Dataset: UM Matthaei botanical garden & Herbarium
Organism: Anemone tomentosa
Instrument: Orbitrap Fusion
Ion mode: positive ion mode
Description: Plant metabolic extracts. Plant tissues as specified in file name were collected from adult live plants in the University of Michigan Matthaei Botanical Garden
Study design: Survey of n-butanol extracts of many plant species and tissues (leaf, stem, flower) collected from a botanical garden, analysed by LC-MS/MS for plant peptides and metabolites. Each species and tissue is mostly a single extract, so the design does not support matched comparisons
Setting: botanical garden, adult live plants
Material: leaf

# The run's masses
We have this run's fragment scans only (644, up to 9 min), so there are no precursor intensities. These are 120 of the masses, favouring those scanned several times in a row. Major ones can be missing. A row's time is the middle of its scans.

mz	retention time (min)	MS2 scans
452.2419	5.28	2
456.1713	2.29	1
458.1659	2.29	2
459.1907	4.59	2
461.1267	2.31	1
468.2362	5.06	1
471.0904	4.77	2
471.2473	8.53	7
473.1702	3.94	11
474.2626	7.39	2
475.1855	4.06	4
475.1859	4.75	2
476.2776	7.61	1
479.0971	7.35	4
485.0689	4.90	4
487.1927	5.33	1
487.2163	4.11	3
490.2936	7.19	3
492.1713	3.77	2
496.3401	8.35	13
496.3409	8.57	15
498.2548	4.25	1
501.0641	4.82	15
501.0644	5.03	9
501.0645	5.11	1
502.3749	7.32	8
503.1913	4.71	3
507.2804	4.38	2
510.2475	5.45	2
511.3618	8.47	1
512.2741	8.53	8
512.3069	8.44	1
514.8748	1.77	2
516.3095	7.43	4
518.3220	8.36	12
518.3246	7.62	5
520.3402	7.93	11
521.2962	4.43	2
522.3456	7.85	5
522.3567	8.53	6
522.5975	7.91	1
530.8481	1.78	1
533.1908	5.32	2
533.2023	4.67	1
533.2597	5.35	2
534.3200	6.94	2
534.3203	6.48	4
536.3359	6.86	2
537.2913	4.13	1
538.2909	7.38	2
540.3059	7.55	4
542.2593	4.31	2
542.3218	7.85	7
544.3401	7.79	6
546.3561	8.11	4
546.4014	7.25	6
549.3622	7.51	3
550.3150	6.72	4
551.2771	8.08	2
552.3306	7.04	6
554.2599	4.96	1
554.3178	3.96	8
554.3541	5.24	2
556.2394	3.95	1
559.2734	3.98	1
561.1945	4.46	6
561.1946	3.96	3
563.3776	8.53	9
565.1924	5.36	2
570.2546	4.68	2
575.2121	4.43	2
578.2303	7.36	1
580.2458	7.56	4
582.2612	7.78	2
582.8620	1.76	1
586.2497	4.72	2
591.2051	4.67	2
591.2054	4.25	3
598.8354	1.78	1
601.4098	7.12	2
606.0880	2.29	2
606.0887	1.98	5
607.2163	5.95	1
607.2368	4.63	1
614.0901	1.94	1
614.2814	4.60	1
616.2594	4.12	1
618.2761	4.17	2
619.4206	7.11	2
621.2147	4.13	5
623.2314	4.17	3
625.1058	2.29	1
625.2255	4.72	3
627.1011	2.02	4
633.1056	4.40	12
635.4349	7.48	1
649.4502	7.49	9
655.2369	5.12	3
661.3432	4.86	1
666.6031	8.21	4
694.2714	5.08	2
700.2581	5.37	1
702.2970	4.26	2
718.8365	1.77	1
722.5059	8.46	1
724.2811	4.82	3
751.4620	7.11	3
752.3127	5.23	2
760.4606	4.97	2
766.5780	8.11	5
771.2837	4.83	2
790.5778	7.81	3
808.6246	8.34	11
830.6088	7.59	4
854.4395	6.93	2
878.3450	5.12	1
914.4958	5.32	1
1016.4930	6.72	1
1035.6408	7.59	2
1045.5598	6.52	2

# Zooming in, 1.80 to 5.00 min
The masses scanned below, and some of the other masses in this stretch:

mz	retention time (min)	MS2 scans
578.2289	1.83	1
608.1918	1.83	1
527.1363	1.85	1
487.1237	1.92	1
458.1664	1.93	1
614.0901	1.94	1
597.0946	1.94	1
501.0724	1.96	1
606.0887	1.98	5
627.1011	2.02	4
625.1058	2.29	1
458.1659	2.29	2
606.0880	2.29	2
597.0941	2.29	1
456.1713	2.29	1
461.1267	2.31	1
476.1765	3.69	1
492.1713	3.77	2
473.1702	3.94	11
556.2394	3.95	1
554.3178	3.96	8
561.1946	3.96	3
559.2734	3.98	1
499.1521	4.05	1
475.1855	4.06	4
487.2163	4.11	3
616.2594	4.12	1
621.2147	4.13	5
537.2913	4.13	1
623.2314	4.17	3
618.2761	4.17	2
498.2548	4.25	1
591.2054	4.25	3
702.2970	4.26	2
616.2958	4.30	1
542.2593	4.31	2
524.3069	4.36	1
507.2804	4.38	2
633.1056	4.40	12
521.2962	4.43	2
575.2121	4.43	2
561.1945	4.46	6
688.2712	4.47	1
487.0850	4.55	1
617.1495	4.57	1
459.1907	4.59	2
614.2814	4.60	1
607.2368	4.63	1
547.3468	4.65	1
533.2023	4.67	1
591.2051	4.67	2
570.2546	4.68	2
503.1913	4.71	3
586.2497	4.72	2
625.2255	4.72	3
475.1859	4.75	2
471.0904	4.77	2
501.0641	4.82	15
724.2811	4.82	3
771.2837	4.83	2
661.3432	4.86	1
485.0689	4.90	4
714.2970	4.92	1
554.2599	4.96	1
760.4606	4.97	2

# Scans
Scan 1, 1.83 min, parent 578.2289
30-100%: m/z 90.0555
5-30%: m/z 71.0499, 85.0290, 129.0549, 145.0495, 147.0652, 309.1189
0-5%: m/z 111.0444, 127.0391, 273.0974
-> Tentative formulas, best first: C21H40NO17+, score 0.77. If C21H40NO17+: peaks explained: 309.1189 C12H21O9+, 273.0974 C12H17O7+, 147.0652 C6H11O4+, 145.0495 C6H9O4+, 129.0549 C6H9O3+, 90.0555 C3H8NO2+, 85.0290 C4H5O2+, 71.0499 C4H7O+.

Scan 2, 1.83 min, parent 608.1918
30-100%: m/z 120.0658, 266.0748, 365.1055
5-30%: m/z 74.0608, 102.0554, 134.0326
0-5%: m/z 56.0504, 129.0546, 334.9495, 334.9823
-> Small ions: 120.0658 C4H10NO3+, 102.0554 C4H8NO2+, 74.0608 C3H8NO+.

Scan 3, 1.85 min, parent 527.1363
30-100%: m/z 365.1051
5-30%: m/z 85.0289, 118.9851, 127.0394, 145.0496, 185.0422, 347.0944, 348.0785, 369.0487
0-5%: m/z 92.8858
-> The ion is C21H28NaO14+. A better scan would help confirm this.

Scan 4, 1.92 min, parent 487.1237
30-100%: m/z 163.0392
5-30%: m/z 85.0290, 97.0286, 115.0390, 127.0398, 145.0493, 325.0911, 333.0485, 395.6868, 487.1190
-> Best ion formula, uncertain: C24H23O11+.
Fragment ions: m/z 333.0485 C12H13O11+ | m/z 163.0392 C9H7O3+ | m/z 145.0493 C6H9O4+ | m/z 127.0398 C6H7O3+ | m/z 115.0390 C5H7O3+ | m/z 97.0286 C5H5O2+ | m/z 85.0290 C4H5O2+

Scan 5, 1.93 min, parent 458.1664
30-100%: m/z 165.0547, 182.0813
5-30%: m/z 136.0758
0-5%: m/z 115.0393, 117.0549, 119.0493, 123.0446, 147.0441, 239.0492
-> The ion is C20H28NO11+. Class: Carboxylic acids and derivatives.
Fragment ions: m/z 182.0813 C9H12NO3+ | m/z 165.0547 C9H9O3+ | m/z 136.0758 C8H10NO+

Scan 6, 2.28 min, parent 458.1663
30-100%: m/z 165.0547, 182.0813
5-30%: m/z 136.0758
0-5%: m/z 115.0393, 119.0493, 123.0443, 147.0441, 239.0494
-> The ion is C20H28NO11+.
Fragment ions: m/z 182.0813 C9H12NO3+ | m/z 165.0547 C9H9O3+ | m/z 136.0758 C8H10NO+

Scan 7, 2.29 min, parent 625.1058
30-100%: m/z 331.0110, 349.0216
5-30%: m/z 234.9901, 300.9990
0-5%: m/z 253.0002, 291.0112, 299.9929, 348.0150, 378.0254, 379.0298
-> Tentative formulas, best first: C18H31N2O18P2+, score 0.11.

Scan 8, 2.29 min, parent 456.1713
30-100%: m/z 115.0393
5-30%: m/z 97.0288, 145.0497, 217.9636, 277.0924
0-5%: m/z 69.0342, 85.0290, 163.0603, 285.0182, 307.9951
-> Ion C17H30NO13+, likely [M+NH4]+ of C17H26O13; structure open.
Fragment ions: m/z 277.0924 C11H17O8+ | m/z 145.0497 C6H9O4+ | m/z 115.0393 C5H7O3+ | m/z 97.0288 C5H5O2+

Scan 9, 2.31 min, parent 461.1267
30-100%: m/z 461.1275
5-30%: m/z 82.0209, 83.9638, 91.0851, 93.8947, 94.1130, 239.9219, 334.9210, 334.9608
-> Elutes with scan 8, and together they fit one molecule, C17H26O13, as [M+NH4]+ there and [M+Na]+ here. That would make the ion C17H26NaO13+.

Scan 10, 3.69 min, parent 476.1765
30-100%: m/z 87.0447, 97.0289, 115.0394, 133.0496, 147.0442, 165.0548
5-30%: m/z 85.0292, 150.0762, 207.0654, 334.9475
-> The ion is C20H30NO12+.
Fragment ions: m/z 207.0654 C11H11O4+ | m/z 165.0548 C9H9O3+ | m/z 150.0762 C5H12NO4+ | m/z 147.0442 C9H7O2+ | m/z 133.0496 C5H9O4+ | m/z 115.0394 C5H7O3+ | m/z 97.0289 C5H5O2+ | m/z 87.0447 C4H7O2+ | m/z 85.0292 C4H5O2+

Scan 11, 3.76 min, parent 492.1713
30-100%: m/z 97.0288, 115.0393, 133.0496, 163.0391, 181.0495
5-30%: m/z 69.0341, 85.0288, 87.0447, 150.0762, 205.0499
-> Ion C20H30NO13+, likely [M+NH4]+ of C20H26O13; structure open.
Fragment ions: m/z 205.0499 C11H9O4+ | m/z 181.0495 C9H9O4+ | m/z 163.0391 C9H7O3+ | m/z 150.0762 C5H12NO4+ | m/z 133.0496 C5H9O4+ | m/z 115.0393 C5H7O3+ | m/z 97.0288 C5H5O2+ | m/z 87.0447 C4H7O2+ | m/z 85.0288 C4H5O2+ | m/z 69.0341 C4H5O+
Structure candidates for C20H26O13 [M+NH4]+, most likely first: Caffeic acid [apiosyl-(1->6)-glucosyl] ester, O=C(C=Cc1ccc(O)c(O)c1)OC1OC(COC2OCC(O)(CO)C2O)C(O)C(O)C1O, p=0.12 | O=C(O)C=Cc1ccc(OC2OC(COC3OCC(O)(CO)C3O)C(O)C(O)C2O)c(O)c1 (in silico), p=0.03 | O=C(O)C=Cc1ccc(OC2OC(CO)C(O)C(O)C2OC2OCC(O)(CO)C2O)c(O)c1 (in silico), p=0.03 | none of these, p=0.82

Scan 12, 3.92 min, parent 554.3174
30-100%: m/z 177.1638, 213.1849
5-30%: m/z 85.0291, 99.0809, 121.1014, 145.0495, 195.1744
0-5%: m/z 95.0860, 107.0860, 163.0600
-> Ion C25H48NO12+, likely [M+NH4]+ of C25H44O12; structure open.
Fragment ions: m/z 213.1849 C13H25O2+ | m/z 195.1744 C13H23O+ | m/z 177.1638 C13H21+ | m/z 145.0495 C6H9O4+ | m/z 121.1014 C9H13+ | m/z 99.0809 C6H11O+ | m/z 85.0291 C4H5O2+

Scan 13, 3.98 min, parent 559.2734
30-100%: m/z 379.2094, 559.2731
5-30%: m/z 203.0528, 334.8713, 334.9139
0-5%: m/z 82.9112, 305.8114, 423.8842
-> Appears at about the same time as scan 12, and together they fit one molecule, C25H44O12, as [M+NH4]+ there and [M+Na]+ here. So this ion is probably C25H44NaO12+.
Fragment ions: m/z 559.2731 precursor | m/z 379.2094 C19H32NaO6+ | m/z 203.0528 C6H12NaO6+

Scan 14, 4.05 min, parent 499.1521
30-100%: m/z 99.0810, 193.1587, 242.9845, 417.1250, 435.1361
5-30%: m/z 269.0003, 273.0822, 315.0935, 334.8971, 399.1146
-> Small ions: 99.0810 C6H11O+.

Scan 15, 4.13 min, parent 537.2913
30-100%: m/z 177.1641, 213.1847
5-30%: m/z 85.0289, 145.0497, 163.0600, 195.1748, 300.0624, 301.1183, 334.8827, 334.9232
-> Small ions: 85.0289 C4H5O2+.

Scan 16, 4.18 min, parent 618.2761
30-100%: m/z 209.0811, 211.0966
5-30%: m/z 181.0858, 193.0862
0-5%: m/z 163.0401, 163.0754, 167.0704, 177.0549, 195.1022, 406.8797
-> Ion C28H44NO14+, likely [M+NH4]+ of C28H40O14; structure open. Class: Lignan glycosides.
Fragment ions: m/z 211.0966 C11H15O4+ | m/z 209.0811 C11H13O4+ | m/z 193.0862 C11H13O3+ | m/z 177.0549 C10H9O3+ | m/z 163.0754 C10H11O2+
Structure candidates for C28H40O14 [M+NH4]+, most likely first: COc1cc(C(OC2OC(CO)C(O)C(O)C2O)C(CO)Oc2c(OC)cc(CCCO)cc2OC)cc(OC)c1O (in silico), p=0.06 | COc1cc(CCCO)cc(OC)c1OC(CO)C(O)c1cc(OC)c(OC2OC(CO)C(O)C(O)C2O)c(OC)c1 (in silico), p=0.04 | COc1cc(C(O)C(COC2OC(CO)C(O)C(O)C2O)Oc2c(OC)cc(CCCO)cc2OC)cc(OC)c1O (in silico), p=0.03 | none of these, p=0.87

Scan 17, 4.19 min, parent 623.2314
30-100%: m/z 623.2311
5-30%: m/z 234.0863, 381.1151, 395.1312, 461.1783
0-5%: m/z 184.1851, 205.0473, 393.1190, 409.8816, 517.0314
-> Elutes with scan 16, and the two masses fit one molecule, C28H40O14, as [M+NH4]+ there and [M+Na]+ here. So this ion is probably C28H40NaO14+.
Fragment ions: m/z 623.2311 precursor | m/z 461.1783 C22H30NaO9+ | m/z 234.0863 C11H15NaO4+• | m/z 205.0473 C9H10NaO4+
Structure candidates for C28H40O14 [M+Na]+, most likely first: COc1cc(CCCO)cc(OC)c1OC(CO)C(O)c1cc(OC)c(OC2OC(CO)C(O)C(O)C2O)c(OC)c1 (in silico), p=0.16 | none of these, p=0.84

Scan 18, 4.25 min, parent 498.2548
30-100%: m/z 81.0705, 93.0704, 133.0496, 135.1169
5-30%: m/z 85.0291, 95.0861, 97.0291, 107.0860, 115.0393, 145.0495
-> Ion C21H40NO12+, likely [M+NH4]+ of C21H36O12; structure open.
Fragment ions: m/z 145.0495 C6H9O4+ | m/z 135.1169 C10H15+ | m/z 133.0496 C5H9O4+ | m/z 115.0393 C5H7O3+ | m/z 107.0860 C8H11+ | m/z 97.0291 C5H5O2+ | m/z 95.0861 C7H11+ | m/z 93.0704 C7H9+ | m/z 85.0291 C4H5O2+ | m/z 81.0705 C6H9+

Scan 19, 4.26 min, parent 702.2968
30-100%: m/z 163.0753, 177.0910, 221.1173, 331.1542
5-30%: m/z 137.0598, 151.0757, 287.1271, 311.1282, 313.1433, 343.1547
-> Ion C32H48NO16+, likely [M+NH4]+ of C32H44O16; structure open. Class: 2-arylbenzofuran flavonoids.
Fragment ions: m/z 343.1547 C20H23O5+ | m/z 331.1542 C19H23O5+ | m/z 311.1282 C19H19O4+ | m/z 221.1173 C13H17O3+ | m/z 177.0910 C11H13O2+ | m/z 163.0753 C10H11O2+ | m/z 151.0757 C9H11O2+ | m/z 137.0598 C8H9O2+

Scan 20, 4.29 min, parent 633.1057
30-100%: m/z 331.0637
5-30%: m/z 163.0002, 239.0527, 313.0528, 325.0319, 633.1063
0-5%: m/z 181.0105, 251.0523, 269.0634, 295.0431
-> Ion C26H26NaO17+, likely [M+Na]+ of C26H26O17; structure open. Class: Flavonoids.
Fragment ions: m/z 633.1063 precursor | m/z 331.0637 C11H16NaO10+ | m/z 325.0319 C15H10NaO7+ | m/z 239.0527 C9H12NaO6+ | m/z 163.0002 C6H4NaO4+
Structure candidates for C26H26O17 [M+Na]+, most likely first: O=C(O)C1OC(Oc2c(-c3ccc(O)c(O)c3)oc3cc(O)cc(O)c3c2=O)C(OC2OCC(O)(CO)C2O)C(O)C1O, p=0.13 | O=C(O)C1OC(Oc2c(-c3ccc(O)c(O)c3)oc3cc(O)cc(O)c3c2=O)C(OC2OCC(O)C(O)C2O)C(O)C1O, p=0.10 | none of these, p=0.77

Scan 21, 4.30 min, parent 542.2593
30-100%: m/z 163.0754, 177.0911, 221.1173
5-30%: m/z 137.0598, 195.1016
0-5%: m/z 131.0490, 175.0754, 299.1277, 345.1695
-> Ion C26H40NO11+, likely [M+NH4]+ of C26H36O11; structure open.
Fragment ions: m/z 221.1173 C13H17O3+ | m/z 195.1016 C11H15O3+ | m/z 177.0911 C11H13O2+ | m/z 163.0754 C10H11O2+ | m/z 137.0598 C8H9O2+

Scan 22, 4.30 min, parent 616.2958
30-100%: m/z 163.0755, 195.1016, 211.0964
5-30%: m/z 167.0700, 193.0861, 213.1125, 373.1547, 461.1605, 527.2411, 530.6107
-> Ion C29H46NO13+, likely [M+NH4]+ of C29H42O13; structure open.
Fragment ions: m/z 213.1125 C11H17O4+ | m/z 195.1016 C11H15O3+ | m/z 193.0861 C11H13O3+ | m/z 163.0755 C10H11O2+

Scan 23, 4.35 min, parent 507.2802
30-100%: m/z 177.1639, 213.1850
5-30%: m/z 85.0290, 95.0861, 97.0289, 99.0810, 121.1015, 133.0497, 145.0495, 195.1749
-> Ion C24H43O11+, likely [M+H]+ of C24H42O11; structure open.
Fragment ions: m/z 213.1850 C13H25O2+ | m/z 195.1749 C13H23O+ | m/z 177.1639 C13H21+ | m/z 145.0495 C6H9O4+ | m/z 133.0497 C5H9O4+ | m/z 121.1015 C9H13+ | m/z 99.0810 C6H11O+ | m/z 97.0289 C5H5O2+ | m/z 95.0861 C7H11+ | m/z 85.0290 C4H5O2+

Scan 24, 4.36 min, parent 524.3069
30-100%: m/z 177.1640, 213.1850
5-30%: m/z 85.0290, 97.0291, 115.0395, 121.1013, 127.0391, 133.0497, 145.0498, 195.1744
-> Comes out with scan 23, and the two masses fit one molecule, C24H42O11, as [M+H]+ there and [M+NH4]+ here. So this ion is probably C24H46NO11+.
Fragment ions: m/z 213.1850 C13H25O2+ | m/z 195.1744 C13H23O+ | m/z 177.1640 C13H21+ | m/z 145.0498 C6H9O4+ | m/z 133.0497 C5H9O4+ | m/z 127.0391 C6H7O3+ | m/z 121.1013 C9H13+ | m/z 115.0395 C5H7O3+ | m/z 97.0291 C5H5O2+ | m/z 85.0290 C4H5O2+

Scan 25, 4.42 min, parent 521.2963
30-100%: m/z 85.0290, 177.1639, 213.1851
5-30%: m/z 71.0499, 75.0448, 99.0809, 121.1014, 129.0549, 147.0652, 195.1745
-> Ion C25H45O11+, likely [M+H]+ of C25H44O11; structure open.
Fragment ions: m/z 213.1851 C13H25O2+ | m/z 195.1745 C13H23O+ | m/z 177.1639 C13H21+ | m/z 147.0652 C6H11O4+ | m/z 129.0549 C6H9O3+ | m/z 121.1014 C9H13+ | m/z 99.0809 C6H11O+ | m/z 85.0290 C4H5O2+ | m/z 75.0448 C3H7O2+ | m/z 71.0499 C4H7O+

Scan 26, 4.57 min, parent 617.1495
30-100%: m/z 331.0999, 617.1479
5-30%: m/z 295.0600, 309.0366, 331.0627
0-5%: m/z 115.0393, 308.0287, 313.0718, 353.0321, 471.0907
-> [M+Na]+ of C27H30O15; probably kaempferol-3-O-rutinoside, CC1OC(OCC2OC(Oc3c(-c4ccc(O)cc4)oc4cc(O)cc(O)c4c3=O)C(O)C(O)C2O)C(O)C(O)C1O or a near isomer. Class: Flavonoids.
Fragment ions: m/z 617.1479 precursor | m/z 471.0907 C21H20NaO11+ | m/z 331.0627 C20H11O5+ | m/z 313.0718 C17H13O6+ | m/z 295.0600 C15H12NaO5+ | m/z 115.0393 C5H7O3+

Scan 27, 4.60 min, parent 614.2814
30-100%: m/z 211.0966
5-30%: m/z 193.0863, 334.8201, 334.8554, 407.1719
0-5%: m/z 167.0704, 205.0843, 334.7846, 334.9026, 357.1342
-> Best ion formula, uncertain: C29H44NO13+.
Fragment ions: m/z 407.1719 C21H27O8+ | m/z 211.0966 C11H15O4+ | m/z 193.0863 C11H13O3+

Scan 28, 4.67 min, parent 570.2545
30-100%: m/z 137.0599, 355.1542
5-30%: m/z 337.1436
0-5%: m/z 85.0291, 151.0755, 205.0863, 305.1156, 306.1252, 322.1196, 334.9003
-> Ion C27H40NO12+, likely [M+NH4]+ of C27H36O12; structure open.
Fragment ions: m/z 205.0863 C12H13O3+ | m/z 151.0755 C9H11O2+ | m/z 137.0599 C8H9O2+

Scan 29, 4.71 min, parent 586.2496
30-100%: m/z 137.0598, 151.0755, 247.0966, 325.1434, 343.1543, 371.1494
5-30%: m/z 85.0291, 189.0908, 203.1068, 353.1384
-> Ion C27H40NO13+, likely [M+NH4]+ of C27H36O13; structure open. Class: Lignan glycosides.
Fragment ions: m/z 343.1543 C20H23O5+ | m/z 247.0966 C14H15O4+ | m/z 203.1068 C13H15O2+ | m/z 151.0755 C9H11O2+ | m/z 137.0598 C8H9O2+ | m/z 85.0291 C4H5O2+
Structure candidates for C27H36O13 [M+NH4]+, most likely first: COc1ccc(CC(CO)C(O)(Cc2ccc(OC3OC(CO)C(O)C(O)C3O)c(OC)c2)C(=O)O)cc1OC (in silico), p=0.12 | none of these, p=0.88

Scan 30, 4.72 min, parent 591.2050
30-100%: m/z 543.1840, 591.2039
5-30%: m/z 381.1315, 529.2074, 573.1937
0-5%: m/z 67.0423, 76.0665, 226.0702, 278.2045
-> Elutes with scan 29, and the two masses fit one molecule, C27H36O13, as [M+NH4]+ there and [M+Na]+ here. From this scan alone: Tentative formulas, best first: C24H35N2O15+, score 0.20.

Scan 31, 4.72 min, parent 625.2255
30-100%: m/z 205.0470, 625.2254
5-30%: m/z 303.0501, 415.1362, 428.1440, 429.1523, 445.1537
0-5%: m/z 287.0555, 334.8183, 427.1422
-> Best ion formula, uncertain: C31H38NaO12+. A better scan would help confirm this.

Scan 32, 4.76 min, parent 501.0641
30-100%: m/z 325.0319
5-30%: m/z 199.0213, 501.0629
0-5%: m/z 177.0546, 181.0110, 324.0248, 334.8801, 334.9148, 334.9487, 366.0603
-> The ion is C21H18NaO13+. A better scan would help confirm this.
Fragment ions: m/z 501.0629 precursor | m/z 325.0319 C15H10NaO7+

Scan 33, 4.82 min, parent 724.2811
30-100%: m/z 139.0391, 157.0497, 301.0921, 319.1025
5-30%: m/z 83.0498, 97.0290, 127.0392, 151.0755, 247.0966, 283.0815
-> Ion C34H46NO16+, likely [M+NH4]+ of C34H42O16; structure open. Class: Lignan glycosides.
Fragment ions: m/z 319.1025 C13H19O9+ | m/z 301.0921 C13H17O8+ | m/z 283.0815 C13H15O7+ | m/z 247.0966 C14H15O4+ | m/z 157.0497 C7H9O4+ | m/z 151.0755 C9H11O2+ | m/z 139.0391 C7H7O3+ | m/z 127.0392 C6H7O3+ | m/z 97.0290 C5H5O2+ | m/z 83.0498 C5H7O+

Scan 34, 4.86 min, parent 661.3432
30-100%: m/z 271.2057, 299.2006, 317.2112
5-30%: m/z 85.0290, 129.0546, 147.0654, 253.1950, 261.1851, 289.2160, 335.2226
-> Ion C32H53O14+, likely [M+H]+ of C32H52O14; structure open. Class: Prenol lipids.
Fragment ions: m/z 335.2226 C20H31O4+ | m/z 317.2112 C20H29O3+ | m/z 299.2006 C20H27O2+ | m/z 271.2057 C19H27O+ | m/z 261.1851 C17H25O2+ | m/z 147.0654 C6H11O4+ | m/z 129.0546 C6H9O3+ | m/z 85.0290 C4H5O2+

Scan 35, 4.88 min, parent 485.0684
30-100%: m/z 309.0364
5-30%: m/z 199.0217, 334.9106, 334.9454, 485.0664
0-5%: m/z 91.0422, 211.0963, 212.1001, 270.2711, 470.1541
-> The ion is C21H18NaO12+. A better scan would help confirm this.

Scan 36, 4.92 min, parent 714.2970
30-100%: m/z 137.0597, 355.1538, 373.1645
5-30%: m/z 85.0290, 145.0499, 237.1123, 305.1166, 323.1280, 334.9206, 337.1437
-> Best ion formula, uncertain: C33H48NO16+. A better scan would help confirm this.

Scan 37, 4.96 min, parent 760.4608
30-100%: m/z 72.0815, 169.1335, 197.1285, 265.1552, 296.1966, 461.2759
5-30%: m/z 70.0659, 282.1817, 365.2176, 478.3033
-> Small ions: 72.0815 C4H10N+, 70.0659 C4H8N+.

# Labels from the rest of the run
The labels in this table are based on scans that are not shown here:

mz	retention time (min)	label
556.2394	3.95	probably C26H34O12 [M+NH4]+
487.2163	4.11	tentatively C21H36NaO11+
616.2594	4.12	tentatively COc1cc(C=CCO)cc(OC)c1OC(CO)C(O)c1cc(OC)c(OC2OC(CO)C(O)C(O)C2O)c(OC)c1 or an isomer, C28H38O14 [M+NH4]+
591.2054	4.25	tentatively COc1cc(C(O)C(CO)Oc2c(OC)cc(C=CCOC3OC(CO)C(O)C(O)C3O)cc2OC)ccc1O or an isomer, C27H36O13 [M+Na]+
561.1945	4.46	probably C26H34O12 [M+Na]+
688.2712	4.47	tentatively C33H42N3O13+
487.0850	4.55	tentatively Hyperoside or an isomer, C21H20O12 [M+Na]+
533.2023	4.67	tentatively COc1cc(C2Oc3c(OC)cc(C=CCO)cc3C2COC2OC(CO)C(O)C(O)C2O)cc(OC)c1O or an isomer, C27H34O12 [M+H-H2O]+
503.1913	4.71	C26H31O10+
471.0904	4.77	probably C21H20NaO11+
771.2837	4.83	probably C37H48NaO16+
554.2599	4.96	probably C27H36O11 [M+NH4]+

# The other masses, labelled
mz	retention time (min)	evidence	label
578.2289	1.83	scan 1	not assigned
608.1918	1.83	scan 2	not assigned
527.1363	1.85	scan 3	probably C21H28NaO14+
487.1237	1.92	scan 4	tentatively C24H23O11+
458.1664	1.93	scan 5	C20H28NO11+
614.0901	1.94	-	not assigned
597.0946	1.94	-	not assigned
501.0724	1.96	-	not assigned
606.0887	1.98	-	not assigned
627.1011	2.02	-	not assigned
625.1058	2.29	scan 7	not assigned
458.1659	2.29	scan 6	C20H28NO11+
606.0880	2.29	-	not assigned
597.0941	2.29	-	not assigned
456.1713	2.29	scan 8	probably C17H26O13 [M+NH4]+
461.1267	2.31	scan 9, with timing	probably [M+Na]+ of the molecule that gives 456.1713 (C17H26O13)
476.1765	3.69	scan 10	C20H30NO12+
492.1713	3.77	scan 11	probably C20H26O13 [M+NH4]+
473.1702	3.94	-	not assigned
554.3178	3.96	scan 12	probably C25H44O12 [M+NH4]+
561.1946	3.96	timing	probably [M+Na]+ of the molecule that gives 556.2394 (C26H34O12)
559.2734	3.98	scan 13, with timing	probably [M+Na]+ of the molecule that gives 554.3178 (C25H44O12)
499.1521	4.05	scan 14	not assigned
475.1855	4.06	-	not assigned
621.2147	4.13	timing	probably [M+Na]+ of the molecule that gives 616.2594 (C28H38O14)
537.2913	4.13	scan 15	not assigned
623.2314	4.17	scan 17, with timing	probably [M+Na]+ of the molecule that gives 618.2761 (C28H40O14)
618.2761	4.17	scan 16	probably C28H40O14 [M+NH4]+
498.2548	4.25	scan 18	probably C21H36O12 [M+NH4]+
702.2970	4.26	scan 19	probably C32H44O16 [M+NH4]+
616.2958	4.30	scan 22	probably C29H42O13 [M+NH4]+
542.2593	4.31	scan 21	probably C26H36O11 [M+NH4]+
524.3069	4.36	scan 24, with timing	probably [M+NH4]+ of the molecule that gives 507.2804 (C24H42O11)
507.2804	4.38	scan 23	probably C24H42O11 [M+H]+
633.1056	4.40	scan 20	probably C26H26O17 [M+Na]+
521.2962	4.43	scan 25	probably C25H44O11 [M+H]+
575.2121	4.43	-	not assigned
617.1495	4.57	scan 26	likely kaempferol-3-O-rutinoside or an isomer, C27H30O15 [M+Na]+
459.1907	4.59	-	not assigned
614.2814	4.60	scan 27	tentatively C29H44NO13+
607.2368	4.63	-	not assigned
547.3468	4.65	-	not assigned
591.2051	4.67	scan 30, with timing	probably [M+Na]+ of the molecule that gives 586.2497 (C27H36O13)
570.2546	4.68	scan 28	probably C27H36O12 [M+NH4]+
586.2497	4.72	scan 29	probably C27H36O13 [M+NH4]+
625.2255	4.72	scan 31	tentatively C31H38NaO12+
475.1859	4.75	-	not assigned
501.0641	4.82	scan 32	probably C21H18NaO13+
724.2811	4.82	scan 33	probably C34H42O16 [M+NH4]+
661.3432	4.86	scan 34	probably C32H52O14 [M+H]+
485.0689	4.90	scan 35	probably C21H18NaO12+
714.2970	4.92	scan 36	tentatively C33H48NO16+
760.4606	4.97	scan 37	not assigned

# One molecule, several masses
- At 2.29 min, 2 masses probably come from one molecule, C17H26O13: 456.1713 [M+NH4]+ and 461.1267 [M+Na]+.
- At 3.95 min, 2 masses probably come from one molecule, C26H34O12: 556.2394 [M+NH4]+ and 561.1946 [M+Na]+.
- At 3.96 min, 2 masses probably come from one molecule, C25H44O12: 554.3178 [M+NH4]+ and 559.2734 [M+Na]+.
- At 4.12 min, 2 masses probably come from one molecule, tentatively COc1cc(C=CCO)cc(OC)c1OC(CO)C(O)c1cc(OC)c(OC2OC(CO)C(O)C(O)C2O)c(OC)c1 or an isomer (C28H38O14): 616.2594 [M+NH4]+ and 621.2147 [M+Na]+.
- At 4.17 min, 2 masses probably come from one molecule, C28H40O14: 618.2761 [M+NH4]+ and 623.2314 [M+Na]+.
- At 4.38 min, 2 masses probably come from one molecule, C24H42O11: 507.2804 [M+H]+ and 524.3069 [M+NH4]+.
- At 4.72 min, 2 masses probably come from one molecule, C27H36O13: 586.2497 [M+NH4]+ and 591.2051 [M+Na]+.